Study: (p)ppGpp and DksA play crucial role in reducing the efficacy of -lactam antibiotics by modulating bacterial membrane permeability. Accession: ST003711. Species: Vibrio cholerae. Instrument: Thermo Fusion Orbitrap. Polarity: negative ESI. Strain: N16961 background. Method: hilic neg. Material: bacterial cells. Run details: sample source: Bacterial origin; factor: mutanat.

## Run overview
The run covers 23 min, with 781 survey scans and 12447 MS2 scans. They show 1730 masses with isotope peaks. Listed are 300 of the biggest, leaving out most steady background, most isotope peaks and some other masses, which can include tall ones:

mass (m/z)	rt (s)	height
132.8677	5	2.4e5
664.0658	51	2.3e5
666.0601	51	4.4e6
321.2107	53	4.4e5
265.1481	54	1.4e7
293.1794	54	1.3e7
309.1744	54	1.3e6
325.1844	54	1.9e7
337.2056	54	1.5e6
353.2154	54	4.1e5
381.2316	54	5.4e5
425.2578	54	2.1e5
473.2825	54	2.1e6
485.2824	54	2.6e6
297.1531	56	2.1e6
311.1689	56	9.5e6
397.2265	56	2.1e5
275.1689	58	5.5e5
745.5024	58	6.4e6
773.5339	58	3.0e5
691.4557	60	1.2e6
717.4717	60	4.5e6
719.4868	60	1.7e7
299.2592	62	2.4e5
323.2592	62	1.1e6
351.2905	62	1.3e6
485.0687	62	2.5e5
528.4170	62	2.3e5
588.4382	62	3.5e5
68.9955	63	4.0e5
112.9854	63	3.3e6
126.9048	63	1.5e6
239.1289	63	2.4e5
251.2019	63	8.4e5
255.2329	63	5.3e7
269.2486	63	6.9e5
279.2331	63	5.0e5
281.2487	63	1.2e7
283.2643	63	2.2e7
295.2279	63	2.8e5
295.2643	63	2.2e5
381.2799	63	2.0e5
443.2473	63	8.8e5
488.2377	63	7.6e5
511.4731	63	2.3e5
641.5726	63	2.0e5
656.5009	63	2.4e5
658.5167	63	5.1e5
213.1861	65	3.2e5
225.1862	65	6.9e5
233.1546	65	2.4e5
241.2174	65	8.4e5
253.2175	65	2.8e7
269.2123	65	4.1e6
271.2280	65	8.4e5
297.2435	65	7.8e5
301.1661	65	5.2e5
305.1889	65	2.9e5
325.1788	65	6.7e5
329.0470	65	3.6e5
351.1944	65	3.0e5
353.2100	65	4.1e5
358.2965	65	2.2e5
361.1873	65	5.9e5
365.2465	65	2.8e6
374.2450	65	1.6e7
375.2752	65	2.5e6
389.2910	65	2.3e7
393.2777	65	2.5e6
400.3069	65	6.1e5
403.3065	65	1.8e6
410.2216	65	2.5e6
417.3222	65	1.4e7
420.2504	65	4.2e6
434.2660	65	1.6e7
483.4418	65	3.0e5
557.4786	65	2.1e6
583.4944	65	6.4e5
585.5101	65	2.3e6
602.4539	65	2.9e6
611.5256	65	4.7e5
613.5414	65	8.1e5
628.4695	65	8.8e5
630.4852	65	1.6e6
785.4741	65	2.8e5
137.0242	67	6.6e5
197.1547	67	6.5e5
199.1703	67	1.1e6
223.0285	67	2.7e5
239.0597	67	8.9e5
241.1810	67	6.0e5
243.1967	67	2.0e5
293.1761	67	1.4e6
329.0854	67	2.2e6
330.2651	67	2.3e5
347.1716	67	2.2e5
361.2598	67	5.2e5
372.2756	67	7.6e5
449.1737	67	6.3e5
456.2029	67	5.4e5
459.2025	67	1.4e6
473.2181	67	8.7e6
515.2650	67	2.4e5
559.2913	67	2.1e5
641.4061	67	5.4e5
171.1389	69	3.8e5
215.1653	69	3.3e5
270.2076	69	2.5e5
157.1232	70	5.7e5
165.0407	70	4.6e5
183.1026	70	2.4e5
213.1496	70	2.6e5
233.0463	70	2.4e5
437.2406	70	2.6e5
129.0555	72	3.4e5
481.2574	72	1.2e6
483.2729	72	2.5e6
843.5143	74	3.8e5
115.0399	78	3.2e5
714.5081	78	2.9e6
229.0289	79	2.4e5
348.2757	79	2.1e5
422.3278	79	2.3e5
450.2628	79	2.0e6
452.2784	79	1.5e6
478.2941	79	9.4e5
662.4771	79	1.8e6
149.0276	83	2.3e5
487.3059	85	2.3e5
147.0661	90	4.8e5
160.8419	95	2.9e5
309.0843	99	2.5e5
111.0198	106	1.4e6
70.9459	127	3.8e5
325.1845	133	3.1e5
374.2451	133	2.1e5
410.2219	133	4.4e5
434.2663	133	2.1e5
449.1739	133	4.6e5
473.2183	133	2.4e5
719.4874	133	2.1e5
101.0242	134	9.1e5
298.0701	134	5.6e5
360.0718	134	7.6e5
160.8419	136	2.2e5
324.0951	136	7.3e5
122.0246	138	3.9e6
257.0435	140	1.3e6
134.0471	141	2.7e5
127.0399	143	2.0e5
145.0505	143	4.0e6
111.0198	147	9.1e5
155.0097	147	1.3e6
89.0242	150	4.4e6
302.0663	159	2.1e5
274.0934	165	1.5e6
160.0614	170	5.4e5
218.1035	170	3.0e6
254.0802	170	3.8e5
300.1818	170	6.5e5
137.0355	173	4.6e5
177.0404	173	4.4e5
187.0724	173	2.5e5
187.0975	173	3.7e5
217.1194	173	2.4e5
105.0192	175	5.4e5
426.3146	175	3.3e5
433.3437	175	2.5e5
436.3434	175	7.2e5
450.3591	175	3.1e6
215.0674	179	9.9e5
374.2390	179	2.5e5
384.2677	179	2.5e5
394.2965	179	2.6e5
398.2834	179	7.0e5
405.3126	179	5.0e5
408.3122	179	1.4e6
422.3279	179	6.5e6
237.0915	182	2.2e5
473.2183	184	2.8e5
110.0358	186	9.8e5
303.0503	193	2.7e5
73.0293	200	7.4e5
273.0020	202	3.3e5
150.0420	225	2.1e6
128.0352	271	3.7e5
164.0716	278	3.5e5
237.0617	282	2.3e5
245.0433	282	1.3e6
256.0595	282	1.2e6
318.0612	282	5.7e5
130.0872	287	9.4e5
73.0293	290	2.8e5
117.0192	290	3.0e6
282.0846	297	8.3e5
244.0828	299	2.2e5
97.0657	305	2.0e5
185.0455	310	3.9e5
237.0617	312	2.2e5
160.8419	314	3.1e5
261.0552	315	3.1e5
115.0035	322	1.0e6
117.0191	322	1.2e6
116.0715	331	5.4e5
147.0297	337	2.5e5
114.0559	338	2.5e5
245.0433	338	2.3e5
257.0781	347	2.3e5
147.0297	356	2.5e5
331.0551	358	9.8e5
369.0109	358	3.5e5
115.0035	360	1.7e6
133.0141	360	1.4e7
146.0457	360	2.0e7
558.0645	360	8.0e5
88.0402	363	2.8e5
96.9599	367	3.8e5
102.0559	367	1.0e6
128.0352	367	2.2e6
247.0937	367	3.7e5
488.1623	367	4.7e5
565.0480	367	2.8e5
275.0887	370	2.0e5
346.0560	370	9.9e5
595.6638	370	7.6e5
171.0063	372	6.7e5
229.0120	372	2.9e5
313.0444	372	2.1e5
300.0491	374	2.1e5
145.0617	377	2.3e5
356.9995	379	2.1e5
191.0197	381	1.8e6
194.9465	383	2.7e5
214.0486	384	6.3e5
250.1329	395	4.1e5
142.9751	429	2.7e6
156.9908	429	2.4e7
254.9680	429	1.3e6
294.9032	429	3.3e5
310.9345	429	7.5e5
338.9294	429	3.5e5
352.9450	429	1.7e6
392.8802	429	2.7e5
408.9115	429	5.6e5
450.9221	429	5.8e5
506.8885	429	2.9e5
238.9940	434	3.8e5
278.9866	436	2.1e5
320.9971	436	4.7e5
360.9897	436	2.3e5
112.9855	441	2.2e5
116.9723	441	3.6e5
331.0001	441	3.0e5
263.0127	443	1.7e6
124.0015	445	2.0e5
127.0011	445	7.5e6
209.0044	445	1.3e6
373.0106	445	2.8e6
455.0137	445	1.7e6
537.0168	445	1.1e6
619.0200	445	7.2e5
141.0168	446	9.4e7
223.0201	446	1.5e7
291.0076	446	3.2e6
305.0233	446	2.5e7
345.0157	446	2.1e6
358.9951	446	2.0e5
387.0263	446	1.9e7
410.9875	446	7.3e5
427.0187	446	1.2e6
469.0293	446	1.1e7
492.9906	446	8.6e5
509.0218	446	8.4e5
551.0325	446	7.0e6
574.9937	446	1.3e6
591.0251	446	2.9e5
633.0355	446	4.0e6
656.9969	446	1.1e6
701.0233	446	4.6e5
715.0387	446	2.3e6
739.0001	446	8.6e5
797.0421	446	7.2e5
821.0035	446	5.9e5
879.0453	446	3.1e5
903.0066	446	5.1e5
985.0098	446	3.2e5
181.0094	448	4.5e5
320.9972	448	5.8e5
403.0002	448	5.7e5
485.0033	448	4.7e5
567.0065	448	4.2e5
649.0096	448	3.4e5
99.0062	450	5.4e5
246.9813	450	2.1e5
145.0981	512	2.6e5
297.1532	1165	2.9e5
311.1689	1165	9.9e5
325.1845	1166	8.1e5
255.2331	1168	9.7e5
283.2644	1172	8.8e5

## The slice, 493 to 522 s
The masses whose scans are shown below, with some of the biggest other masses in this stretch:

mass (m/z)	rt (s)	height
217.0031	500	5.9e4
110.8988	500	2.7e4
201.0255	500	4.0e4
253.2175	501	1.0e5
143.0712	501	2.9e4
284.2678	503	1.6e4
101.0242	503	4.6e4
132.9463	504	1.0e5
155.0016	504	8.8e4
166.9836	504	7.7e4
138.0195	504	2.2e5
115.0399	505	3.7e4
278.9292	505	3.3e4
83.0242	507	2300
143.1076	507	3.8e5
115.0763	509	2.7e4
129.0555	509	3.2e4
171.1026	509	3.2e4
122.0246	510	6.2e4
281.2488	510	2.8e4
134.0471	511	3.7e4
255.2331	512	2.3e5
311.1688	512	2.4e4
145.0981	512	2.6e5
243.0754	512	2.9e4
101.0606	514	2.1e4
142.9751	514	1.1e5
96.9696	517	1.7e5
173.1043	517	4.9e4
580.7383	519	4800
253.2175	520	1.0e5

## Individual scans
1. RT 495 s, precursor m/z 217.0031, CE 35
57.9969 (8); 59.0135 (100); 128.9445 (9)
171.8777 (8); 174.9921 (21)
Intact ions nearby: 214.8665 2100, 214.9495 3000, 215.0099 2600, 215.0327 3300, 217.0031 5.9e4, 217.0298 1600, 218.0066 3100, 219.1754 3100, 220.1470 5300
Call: Losses from the precursor: C2H2O to 174.9921. Ranked ion formulas (unconfirmed): C4H11O6P2-, score 0.13. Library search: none.

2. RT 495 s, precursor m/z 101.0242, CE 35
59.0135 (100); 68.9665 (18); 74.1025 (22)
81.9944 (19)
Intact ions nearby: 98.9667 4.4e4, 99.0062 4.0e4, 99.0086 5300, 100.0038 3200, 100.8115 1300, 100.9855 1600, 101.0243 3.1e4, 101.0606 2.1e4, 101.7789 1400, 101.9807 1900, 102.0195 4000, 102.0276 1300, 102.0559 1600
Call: Tentative composition C4H5O3-. Estimated probability 0.56.
Assigned peaks:
- 59.0135: C2H3O2- (loss of C2H2O)

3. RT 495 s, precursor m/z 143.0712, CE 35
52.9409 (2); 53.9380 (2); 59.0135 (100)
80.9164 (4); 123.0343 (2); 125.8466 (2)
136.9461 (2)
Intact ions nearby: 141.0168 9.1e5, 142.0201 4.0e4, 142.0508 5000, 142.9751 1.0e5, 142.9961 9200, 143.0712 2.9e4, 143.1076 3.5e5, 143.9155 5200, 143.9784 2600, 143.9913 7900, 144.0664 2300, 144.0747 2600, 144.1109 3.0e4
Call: Ion C7H11O3-, likely [M-H]- of C7H12O3; structure open. Estimated probability 0.80. The spectrum may be mixed.
Assigned peaks:
- 59.0135: C2H3O2- (loss of C5H8O)

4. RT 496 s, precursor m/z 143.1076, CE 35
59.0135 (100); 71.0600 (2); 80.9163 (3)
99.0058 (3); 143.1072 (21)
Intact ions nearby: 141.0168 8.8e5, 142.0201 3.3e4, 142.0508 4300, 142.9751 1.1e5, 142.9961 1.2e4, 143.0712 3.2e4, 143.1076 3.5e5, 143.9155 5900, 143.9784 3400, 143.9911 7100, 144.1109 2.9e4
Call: Ion C8H15O2-, likely [M-H]- of C8H16O2; structure open. Estimated probability 0.79.
Chance of each structure for C8H16O2 [M-H]-:
- octanoate, CCCCCCCC(=O)O (0.33)
- Hexyl acetate, CCCCCCOC(C)=O (0.04)
- something else (0.63)
Assigned peaks:
- 143.1072: C8H15O2- precursor
- 59.0135: C2H3O2- (loss of C6H12)

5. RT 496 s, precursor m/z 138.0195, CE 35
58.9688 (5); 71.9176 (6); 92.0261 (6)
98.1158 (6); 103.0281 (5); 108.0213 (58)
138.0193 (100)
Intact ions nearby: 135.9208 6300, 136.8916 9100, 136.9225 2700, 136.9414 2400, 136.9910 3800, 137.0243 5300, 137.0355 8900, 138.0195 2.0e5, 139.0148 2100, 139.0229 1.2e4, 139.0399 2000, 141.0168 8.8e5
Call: Tentatively 4-Nitrophenol, O=[N+]([O-])c1ccc(O)cc1 (C6H5NO3, [M-H]-).

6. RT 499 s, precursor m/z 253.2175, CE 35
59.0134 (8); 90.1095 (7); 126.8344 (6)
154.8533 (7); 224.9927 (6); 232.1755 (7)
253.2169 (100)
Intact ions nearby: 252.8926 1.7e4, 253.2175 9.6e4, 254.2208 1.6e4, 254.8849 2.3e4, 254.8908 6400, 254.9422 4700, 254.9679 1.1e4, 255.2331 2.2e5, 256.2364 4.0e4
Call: Tentative composition C16H29O2-.

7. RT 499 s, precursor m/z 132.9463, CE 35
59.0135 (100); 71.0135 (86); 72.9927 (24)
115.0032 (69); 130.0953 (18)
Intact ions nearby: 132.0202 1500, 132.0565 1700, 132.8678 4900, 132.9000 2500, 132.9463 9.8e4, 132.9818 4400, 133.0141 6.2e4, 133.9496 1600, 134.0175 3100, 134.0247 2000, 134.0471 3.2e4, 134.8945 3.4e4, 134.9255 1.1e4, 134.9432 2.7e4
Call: No formula scored well. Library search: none.

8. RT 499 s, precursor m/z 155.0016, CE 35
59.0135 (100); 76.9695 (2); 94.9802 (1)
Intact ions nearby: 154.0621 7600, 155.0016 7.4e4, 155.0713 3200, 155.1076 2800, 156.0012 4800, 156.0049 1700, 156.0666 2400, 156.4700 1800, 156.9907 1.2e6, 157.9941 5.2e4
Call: Tentative composition C3H7O5S-. The call may need more than this one scan. Estimated probability 0.78.
Chance of each structure for C3H8O5S [M-H]-:
- LLQ, O=S(=O)(O)CC(O)CO (0.45)
- 2,2-dihydroxypropane-1-sulfonic acid, CC(O)(O)CS(=O)(=O)O (0.03)
- something else (0.52)
Assigned peaks:
- 59.0135: C2H3O2- (loss of CH4O3S)

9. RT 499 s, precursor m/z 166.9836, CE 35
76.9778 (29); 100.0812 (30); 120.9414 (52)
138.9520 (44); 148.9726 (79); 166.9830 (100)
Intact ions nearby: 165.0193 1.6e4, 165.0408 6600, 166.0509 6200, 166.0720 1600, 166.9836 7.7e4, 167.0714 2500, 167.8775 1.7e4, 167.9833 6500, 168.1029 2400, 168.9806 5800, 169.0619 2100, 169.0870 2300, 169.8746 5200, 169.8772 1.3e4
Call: Reads as inorganic or metal-containing ion. Estimated probability 0.65.

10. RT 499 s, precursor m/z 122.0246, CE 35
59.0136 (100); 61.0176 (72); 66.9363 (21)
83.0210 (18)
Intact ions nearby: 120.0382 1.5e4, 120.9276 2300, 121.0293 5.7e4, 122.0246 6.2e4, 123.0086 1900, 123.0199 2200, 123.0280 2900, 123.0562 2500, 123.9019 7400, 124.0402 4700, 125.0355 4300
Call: Ion formula C6H4NO2-; adduct and structure open. A better scan would help confirm this.

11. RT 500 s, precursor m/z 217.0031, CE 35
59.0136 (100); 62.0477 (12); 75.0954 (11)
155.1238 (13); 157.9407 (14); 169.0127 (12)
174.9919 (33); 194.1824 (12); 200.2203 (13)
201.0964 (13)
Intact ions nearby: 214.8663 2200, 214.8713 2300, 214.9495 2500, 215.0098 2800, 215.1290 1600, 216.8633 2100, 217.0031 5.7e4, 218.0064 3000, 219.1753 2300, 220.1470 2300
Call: Losses from the precursor: C2H2O to 174.9919. No formula scored well. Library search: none.

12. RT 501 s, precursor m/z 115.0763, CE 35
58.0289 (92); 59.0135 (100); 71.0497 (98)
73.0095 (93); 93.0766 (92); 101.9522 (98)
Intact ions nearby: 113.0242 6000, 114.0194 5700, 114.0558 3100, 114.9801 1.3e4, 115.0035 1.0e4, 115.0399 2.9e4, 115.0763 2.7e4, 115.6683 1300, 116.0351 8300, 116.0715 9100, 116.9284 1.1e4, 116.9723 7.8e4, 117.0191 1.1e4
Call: Tentative composition C6H11O2-. Some main peaks are unassigned, so the spectrum may be mixed. The spectrum may be mixed.

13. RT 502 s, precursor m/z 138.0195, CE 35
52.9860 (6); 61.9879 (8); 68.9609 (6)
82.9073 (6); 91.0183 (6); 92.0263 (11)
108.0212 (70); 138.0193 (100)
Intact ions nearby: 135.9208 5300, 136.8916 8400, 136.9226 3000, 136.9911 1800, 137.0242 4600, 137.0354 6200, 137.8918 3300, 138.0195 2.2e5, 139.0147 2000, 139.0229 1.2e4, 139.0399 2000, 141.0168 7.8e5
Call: Ion formula C6H4NO3-; adduct and structure open.

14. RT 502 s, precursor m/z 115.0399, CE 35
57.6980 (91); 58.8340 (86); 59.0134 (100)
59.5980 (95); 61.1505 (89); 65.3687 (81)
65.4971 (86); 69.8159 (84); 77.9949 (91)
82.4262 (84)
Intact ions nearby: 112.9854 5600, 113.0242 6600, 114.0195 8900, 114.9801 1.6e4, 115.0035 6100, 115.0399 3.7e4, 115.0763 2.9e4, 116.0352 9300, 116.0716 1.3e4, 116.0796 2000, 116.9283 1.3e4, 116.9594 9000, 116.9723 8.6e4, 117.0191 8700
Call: Ion formula C5H7O3-; adduct and structure open. A better scan would help confirm this. Some main peaks are unassigned, so the spectrum may be mixed. The spectrum may be mixed.

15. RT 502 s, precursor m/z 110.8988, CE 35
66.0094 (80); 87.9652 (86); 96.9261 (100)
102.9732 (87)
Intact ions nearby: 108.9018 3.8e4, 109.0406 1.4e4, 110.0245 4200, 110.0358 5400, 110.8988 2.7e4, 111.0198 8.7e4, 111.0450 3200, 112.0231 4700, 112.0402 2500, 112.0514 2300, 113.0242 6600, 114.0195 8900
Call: Reads as inorganic or metal-containing ion. Estimated probability 0.65. The spectrum may be mixed.

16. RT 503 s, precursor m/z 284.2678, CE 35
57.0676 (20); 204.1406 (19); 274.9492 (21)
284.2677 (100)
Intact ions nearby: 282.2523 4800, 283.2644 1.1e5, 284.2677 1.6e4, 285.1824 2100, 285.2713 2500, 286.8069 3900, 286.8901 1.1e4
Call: Ion formula C18H35O2-; adduct and structure open. The selected precursor is its M+1 isotope peak.

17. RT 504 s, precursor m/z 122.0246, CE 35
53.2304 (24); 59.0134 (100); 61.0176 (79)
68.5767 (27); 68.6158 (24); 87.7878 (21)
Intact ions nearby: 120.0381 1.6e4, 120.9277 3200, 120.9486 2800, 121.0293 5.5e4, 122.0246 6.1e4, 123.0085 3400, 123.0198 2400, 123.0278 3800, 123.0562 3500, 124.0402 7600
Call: Ion formula C6H4NO2-; adduct and structure open. A better scan would help confirm this.

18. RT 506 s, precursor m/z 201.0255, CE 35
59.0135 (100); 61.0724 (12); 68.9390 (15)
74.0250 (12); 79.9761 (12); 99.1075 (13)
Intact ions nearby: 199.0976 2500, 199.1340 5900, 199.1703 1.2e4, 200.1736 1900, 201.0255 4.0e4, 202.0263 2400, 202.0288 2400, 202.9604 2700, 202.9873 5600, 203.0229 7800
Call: No formula scored well. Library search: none.

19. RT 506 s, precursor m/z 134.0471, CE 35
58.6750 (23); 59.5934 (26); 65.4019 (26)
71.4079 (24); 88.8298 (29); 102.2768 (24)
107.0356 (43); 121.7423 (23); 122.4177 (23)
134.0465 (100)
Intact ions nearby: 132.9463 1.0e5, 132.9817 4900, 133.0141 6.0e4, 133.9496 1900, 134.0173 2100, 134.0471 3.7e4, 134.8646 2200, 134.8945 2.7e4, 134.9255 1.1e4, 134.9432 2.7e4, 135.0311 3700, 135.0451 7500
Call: Ion formula C5H4N5-; adduct and structure open. Some main peaks are unassigned, so the spectrum may be mixed.

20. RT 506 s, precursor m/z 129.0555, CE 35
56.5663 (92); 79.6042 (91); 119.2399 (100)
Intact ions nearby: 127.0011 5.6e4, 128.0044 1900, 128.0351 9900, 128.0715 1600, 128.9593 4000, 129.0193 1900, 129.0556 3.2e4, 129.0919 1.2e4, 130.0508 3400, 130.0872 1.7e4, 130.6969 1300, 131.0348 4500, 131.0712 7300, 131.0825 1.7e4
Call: Ion formula C6H9O3-; adduct and structure open. A better scan would help confirm this. Some main peaks are unassigned, so the spectrum may be mixed.

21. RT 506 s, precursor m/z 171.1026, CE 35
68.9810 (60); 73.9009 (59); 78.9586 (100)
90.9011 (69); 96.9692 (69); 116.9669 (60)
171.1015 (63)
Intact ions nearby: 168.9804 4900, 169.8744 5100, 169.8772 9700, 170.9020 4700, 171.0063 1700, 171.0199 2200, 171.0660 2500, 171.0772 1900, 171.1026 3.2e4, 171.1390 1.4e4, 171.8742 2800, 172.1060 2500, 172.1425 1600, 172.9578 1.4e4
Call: Tentative composition C9H15O3-. A better scan would help confirm this. Some main peaks are unassigned, so the spectrum may be mixed.

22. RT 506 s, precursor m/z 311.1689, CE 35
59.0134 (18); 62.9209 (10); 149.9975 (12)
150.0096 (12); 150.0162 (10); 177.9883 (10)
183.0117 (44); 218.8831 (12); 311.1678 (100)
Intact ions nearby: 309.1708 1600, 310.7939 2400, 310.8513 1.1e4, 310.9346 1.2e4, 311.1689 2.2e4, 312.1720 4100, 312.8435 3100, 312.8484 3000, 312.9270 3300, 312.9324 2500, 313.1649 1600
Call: Tentative composition C17H27O3S-. A better scan would help confirm this. The spectrum may be mixed.

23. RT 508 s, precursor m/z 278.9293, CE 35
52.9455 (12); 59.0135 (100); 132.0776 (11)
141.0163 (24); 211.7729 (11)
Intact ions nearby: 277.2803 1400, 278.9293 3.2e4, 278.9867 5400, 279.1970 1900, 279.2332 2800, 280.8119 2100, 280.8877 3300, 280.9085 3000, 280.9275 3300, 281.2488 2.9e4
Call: Reads as salt cluster ion (C4H6O8ClNaK-). Estimated probability 0.96.

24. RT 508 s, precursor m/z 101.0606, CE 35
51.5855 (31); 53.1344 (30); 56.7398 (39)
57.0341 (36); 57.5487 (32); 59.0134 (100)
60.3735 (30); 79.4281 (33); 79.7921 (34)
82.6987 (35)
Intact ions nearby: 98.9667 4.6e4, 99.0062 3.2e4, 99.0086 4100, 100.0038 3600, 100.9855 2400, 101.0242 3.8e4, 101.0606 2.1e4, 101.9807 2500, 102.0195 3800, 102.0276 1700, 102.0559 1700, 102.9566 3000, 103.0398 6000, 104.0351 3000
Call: Tentative composition C5H9O2-. Some main peaks are unassigned, so the spectrum may be mixed. The spectrum may be mixed.

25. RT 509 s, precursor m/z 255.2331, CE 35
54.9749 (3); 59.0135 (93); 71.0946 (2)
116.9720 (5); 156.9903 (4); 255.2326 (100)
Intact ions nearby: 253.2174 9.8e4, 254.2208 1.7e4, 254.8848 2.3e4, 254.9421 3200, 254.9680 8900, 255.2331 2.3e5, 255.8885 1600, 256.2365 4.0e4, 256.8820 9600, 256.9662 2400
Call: Ion C16H31O2-, likely [M-H]- of C16H32O2; structure open. Estimated probability 0.79.
Chance of each structure for C16H32O2 [M-H]-:
- Palmitic acid, CCCCCCCCCCCCCCCC(=O)O (0.35)
- Tetradecyl acetate, CCCCCCCCCCCCCCOC(C)=O (0.11)
- something else (0.54)
Assigned peaks:
- 255.2326: C16H31O2- precursor
- 59.0135: C2H3O2-

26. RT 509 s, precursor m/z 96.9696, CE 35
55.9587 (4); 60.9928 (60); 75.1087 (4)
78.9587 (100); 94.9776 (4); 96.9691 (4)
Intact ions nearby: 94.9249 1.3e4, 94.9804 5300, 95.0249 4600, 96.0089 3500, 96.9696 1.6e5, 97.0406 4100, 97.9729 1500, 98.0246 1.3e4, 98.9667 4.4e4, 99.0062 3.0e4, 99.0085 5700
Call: Ion CH2ClO3-, likely [M-H]- of CH3ClO3; structure open. A better scan would help confirm this. Estimated probability 0.77.
Chance of each structure:
- chloromethanetriol, OC(O)(O)Cl as [M-H]- (0.32)
- Carbonic acid, O=C(O)O as [M+Cl]- (0.06)
- something else (0.62)
Assigned peaks:
- 96.9691: CH2ClO3- precursor
- 78.9587: CClO2- (loss of H2O)
- 60.9928: CHO3- (loss of HCl)

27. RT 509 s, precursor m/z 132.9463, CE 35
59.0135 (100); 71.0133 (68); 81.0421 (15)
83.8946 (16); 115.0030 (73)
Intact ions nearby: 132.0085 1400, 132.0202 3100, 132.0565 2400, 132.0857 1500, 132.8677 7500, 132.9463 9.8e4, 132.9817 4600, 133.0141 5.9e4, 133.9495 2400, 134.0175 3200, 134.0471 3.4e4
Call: No formula scored well. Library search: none.

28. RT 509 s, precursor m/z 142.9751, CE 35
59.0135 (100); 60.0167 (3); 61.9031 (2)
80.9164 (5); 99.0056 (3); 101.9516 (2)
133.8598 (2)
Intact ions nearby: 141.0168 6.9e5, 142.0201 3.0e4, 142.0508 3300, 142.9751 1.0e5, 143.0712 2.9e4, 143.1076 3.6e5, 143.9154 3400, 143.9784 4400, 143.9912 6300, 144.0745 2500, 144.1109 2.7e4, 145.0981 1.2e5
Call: Tentative composition C2H4ClO5-. Another ion of the same compound would help confirm this. Estimated probability 0.77. The spectrum may be mixed.

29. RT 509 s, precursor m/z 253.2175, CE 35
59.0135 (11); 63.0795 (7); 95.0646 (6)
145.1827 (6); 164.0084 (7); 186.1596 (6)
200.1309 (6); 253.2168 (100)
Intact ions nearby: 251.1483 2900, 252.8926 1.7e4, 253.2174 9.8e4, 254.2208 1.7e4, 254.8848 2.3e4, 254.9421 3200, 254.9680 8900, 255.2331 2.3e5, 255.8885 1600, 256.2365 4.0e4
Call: Tentative composition C16H29O2-.

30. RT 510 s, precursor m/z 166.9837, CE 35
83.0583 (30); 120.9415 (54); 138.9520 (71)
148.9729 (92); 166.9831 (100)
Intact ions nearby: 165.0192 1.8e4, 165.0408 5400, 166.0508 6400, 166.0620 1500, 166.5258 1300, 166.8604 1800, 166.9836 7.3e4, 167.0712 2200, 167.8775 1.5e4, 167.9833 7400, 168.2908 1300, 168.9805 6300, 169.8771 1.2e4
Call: Reads as inorganic or metal-containing ion. Estimated probability 0.65.

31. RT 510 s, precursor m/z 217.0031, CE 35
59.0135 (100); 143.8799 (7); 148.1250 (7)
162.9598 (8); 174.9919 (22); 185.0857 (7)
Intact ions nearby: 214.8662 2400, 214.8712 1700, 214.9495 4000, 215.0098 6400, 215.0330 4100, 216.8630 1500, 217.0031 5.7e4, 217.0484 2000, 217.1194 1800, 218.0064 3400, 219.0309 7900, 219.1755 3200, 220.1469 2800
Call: Losses from the precursor: C2H2O to 174.9919. No formula scored well. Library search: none.

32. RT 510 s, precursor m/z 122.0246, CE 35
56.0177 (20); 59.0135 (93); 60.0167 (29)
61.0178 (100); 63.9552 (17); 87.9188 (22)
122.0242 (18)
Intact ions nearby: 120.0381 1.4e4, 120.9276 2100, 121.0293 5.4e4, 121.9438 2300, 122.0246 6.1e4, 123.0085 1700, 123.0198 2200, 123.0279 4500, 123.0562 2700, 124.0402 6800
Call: Tentative composition C6H4NO2-. A better scan would help confirm this.

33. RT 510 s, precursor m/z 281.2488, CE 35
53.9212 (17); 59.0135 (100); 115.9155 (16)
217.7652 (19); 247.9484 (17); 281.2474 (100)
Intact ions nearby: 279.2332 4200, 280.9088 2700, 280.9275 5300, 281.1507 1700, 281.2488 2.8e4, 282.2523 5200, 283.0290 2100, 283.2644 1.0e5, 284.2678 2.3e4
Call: Ion C18H33O2-, likely [M-H]- of C18H34O2; structure open. Estimated probability 0.70.
Assigned peaks:
- 281.2474: C18H33O2- precursor
- 59.0135: C2H3O2-

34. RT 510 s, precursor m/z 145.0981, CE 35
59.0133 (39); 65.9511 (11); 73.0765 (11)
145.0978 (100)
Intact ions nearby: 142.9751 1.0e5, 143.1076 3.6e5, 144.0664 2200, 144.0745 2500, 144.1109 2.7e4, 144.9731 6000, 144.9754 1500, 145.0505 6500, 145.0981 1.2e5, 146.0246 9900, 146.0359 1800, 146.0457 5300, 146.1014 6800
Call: Ion C6H13N2O2-, likely [M-H]- of C6H14N2O2; structure open. Estimated probability 0.90.
Assigned peaks:
- 145.0978: C6H13N2O2- precursor
- 73.0765: C3H9N2- (loss of C3H4O2)
- 59.0133: C2H3O2- (loss of C4H10N2)

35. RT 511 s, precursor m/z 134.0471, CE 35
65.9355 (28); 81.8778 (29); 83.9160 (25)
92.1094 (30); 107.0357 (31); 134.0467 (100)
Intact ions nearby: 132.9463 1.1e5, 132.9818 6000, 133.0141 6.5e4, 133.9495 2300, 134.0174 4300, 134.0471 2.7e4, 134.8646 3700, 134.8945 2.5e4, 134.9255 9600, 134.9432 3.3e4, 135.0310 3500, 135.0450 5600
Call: Ion formula C5H4N5-; adduct and structure open. A better scan would help confirm this.

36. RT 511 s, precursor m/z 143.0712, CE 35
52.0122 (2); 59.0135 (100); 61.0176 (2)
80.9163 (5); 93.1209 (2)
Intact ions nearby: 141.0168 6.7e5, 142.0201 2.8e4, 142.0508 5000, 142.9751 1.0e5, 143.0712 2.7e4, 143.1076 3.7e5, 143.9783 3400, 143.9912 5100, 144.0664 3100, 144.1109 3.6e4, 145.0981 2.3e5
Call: Ion C7H11O3-, likely [M-H]- of C7H12O3; structure open. Estimated probability 0.77. The spectrum may be mixed.
Assigned peaks:
- 59.0135: C2H3O2- (loss of C5H8O)

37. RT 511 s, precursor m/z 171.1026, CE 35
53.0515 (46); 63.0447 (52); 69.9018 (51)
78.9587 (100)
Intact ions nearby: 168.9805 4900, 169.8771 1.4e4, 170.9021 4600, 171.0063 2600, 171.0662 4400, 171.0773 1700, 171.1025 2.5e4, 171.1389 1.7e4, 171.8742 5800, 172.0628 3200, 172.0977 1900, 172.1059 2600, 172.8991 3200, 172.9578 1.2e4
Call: Tentative composition C9H15O3-. Some main peaks are unassigned, so the spectrum may be mixed. The spectrum may be mixed.

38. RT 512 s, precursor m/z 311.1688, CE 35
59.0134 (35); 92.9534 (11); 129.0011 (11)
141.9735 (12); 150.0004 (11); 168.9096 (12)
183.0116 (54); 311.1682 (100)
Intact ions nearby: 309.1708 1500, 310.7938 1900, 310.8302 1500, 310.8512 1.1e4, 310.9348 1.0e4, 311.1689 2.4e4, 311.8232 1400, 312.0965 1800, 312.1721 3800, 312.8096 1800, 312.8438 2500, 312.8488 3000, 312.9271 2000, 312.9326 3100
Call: Tentative composition C17H27O3S-. A better scan would help confirm this. Estimated probability 0.83. The spectrum may be mixed.
Assigned peaks:
- 311.1682: C17H27O3S- precursor
- 183.0116: C8H7O3S-
- 129.0011: C5H5O2S-
- 59.0134: C2H3O2-

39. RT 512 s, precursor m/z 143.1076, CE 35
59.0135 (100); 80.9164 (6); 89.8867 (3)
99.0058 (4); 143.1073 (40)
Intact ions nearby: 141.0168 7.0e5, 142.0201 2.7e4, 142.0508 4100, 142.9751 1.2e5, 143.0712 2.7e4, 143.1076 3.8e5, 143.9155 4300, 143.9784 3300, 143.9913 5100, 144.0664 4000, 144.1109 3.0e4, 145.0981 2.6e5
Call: Ion C8H15O2-, likely [M-H]- of C8H16O2; structure open. Estimated probability 0.79.
Chance of each structure for C8H16O2 [M-H]-:
- octanoate, CCCCCCCC(=O)O (0.33)
- Hexyl acetate, CCCCCCOC(C)=O (0.04)
- something else (0.63)
Assigned peaks:
- 143.1073: C8H15O2- precursor
- 59.0135: C2H3O2- (loss of C6H12)

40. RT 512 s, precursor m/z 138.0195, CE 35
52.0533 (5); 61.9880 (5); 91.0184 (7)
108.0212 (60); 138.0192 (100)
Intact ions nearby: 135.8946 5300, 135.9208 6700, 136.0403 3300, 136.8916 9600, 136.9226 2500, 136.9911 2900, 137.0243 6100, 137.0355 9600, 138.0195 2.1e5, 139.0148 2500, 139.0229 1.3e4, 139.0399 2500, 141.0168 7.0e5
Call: Ion C6H4NO3-, likely [M-H]- of C6H5NO3; structure open.

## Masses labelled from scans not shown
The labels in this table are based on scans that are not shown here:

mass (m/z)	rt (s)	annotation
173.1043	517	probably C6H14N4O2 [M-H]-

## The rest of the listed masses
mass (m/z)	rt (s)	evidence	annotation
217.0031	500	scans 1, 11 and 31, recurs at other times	not assigned (perhaps background, or a peak's tail)
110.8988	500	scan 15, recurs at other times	probably an inorganic or metal-containing ion (perhaps background, or a peak's tail)
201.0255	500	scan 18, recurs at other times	not assigned (perhaps background, or a peak's tail)
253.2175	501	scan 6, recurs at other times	tentatively C16H29O2- (perhaps background, or a peak's tail)
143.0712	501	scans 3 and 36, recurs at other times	probably C7H12O3 [M-H]- (the spectrum may be mixed) (perhaps background, or a peak's tail)
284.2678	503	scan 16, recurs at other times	perhaps an isotope peak of C18H35O2- (perhaps background, or a peak's tail)
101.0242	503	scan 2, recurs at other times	tentatively C4H5O3- (perhaps background, or a peak's tail)
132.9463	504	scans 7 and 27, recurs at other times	not assigned (perhaps background, or a peak's tail)
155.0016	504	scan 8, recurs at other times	tentatively C3H7O5S- (perhaps background, or a peak's tail)
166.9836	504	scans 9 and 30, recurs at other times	probably an inorganic or metal-containing ion (perhaps background, or a peak's tail)
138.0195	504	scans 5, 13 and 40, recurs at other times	tentatively 4-Nitrophenol, C6H5NO3 [M-H]-, usually a lab contaminant (perhaps background, or a peak's tail)
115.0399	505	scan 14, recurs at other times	probably C5H7O3- (the spectrum may be mixed) (perhaps background, or a peak's tail)
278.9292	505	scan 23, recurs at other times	probably a salt cluster ion (perhaps background, or a peak's tail)
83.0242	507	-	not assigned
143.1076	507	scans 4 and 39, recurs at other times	probably C8H16O2 [M-H]- (perhaps background, or a peak's tail)
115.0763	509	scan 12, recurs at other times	tentatively C6H11O2- (the spectrum may be mixed) (perhaps background, or a peak's tail)
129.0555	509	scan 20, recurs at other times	probably C6H9O3- (the spectrum may be mixed) (perhaps background, or a peak's tail)
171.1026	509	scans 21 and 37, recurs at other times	tentatively C9H15O3- (the spectrum may be mixed) (perhaps background, or a peak's tail)
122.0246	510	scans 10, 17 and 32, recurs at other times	probably C6H4NO2- (perhaps background, or a peak's tail)
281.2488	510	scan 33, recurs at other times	probably C18H34O2 [M-H]- (perhaps background, or a peak's tail)
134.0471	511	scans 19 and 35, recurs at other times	probably C5H4N5- (the spectrum may be mixed) (perhaps background, or a peak's tail)
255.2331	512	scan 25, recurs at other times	probably C16H32O2 [M-H]- (perhaps background, or a peak's tail)
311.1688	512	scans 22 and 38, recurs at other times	tentatively C17H27O3S- (the spectrum may be mixed) (perhaps background, or a peak's tail)
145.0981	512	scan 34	probably C6H14N2O2 [M-H]-
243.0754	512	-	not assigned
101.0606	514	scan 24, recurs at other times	tentatively C5H9O2- (the spectrum may be mixed) (perhaps background, or a peak's tail)
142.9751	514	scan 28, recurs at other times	tentatively C2H4ClO5- (the spectrum may be mixed) (perhaps background, or a peak's tail)
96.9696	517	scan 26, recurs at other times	probably CH3ClO3 [M-H]- (perhaps background, or a peak's tail)
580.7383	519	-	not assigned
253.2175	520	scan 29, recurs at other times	tentatively C16H29O2- (perhaps background, or a peak's tail)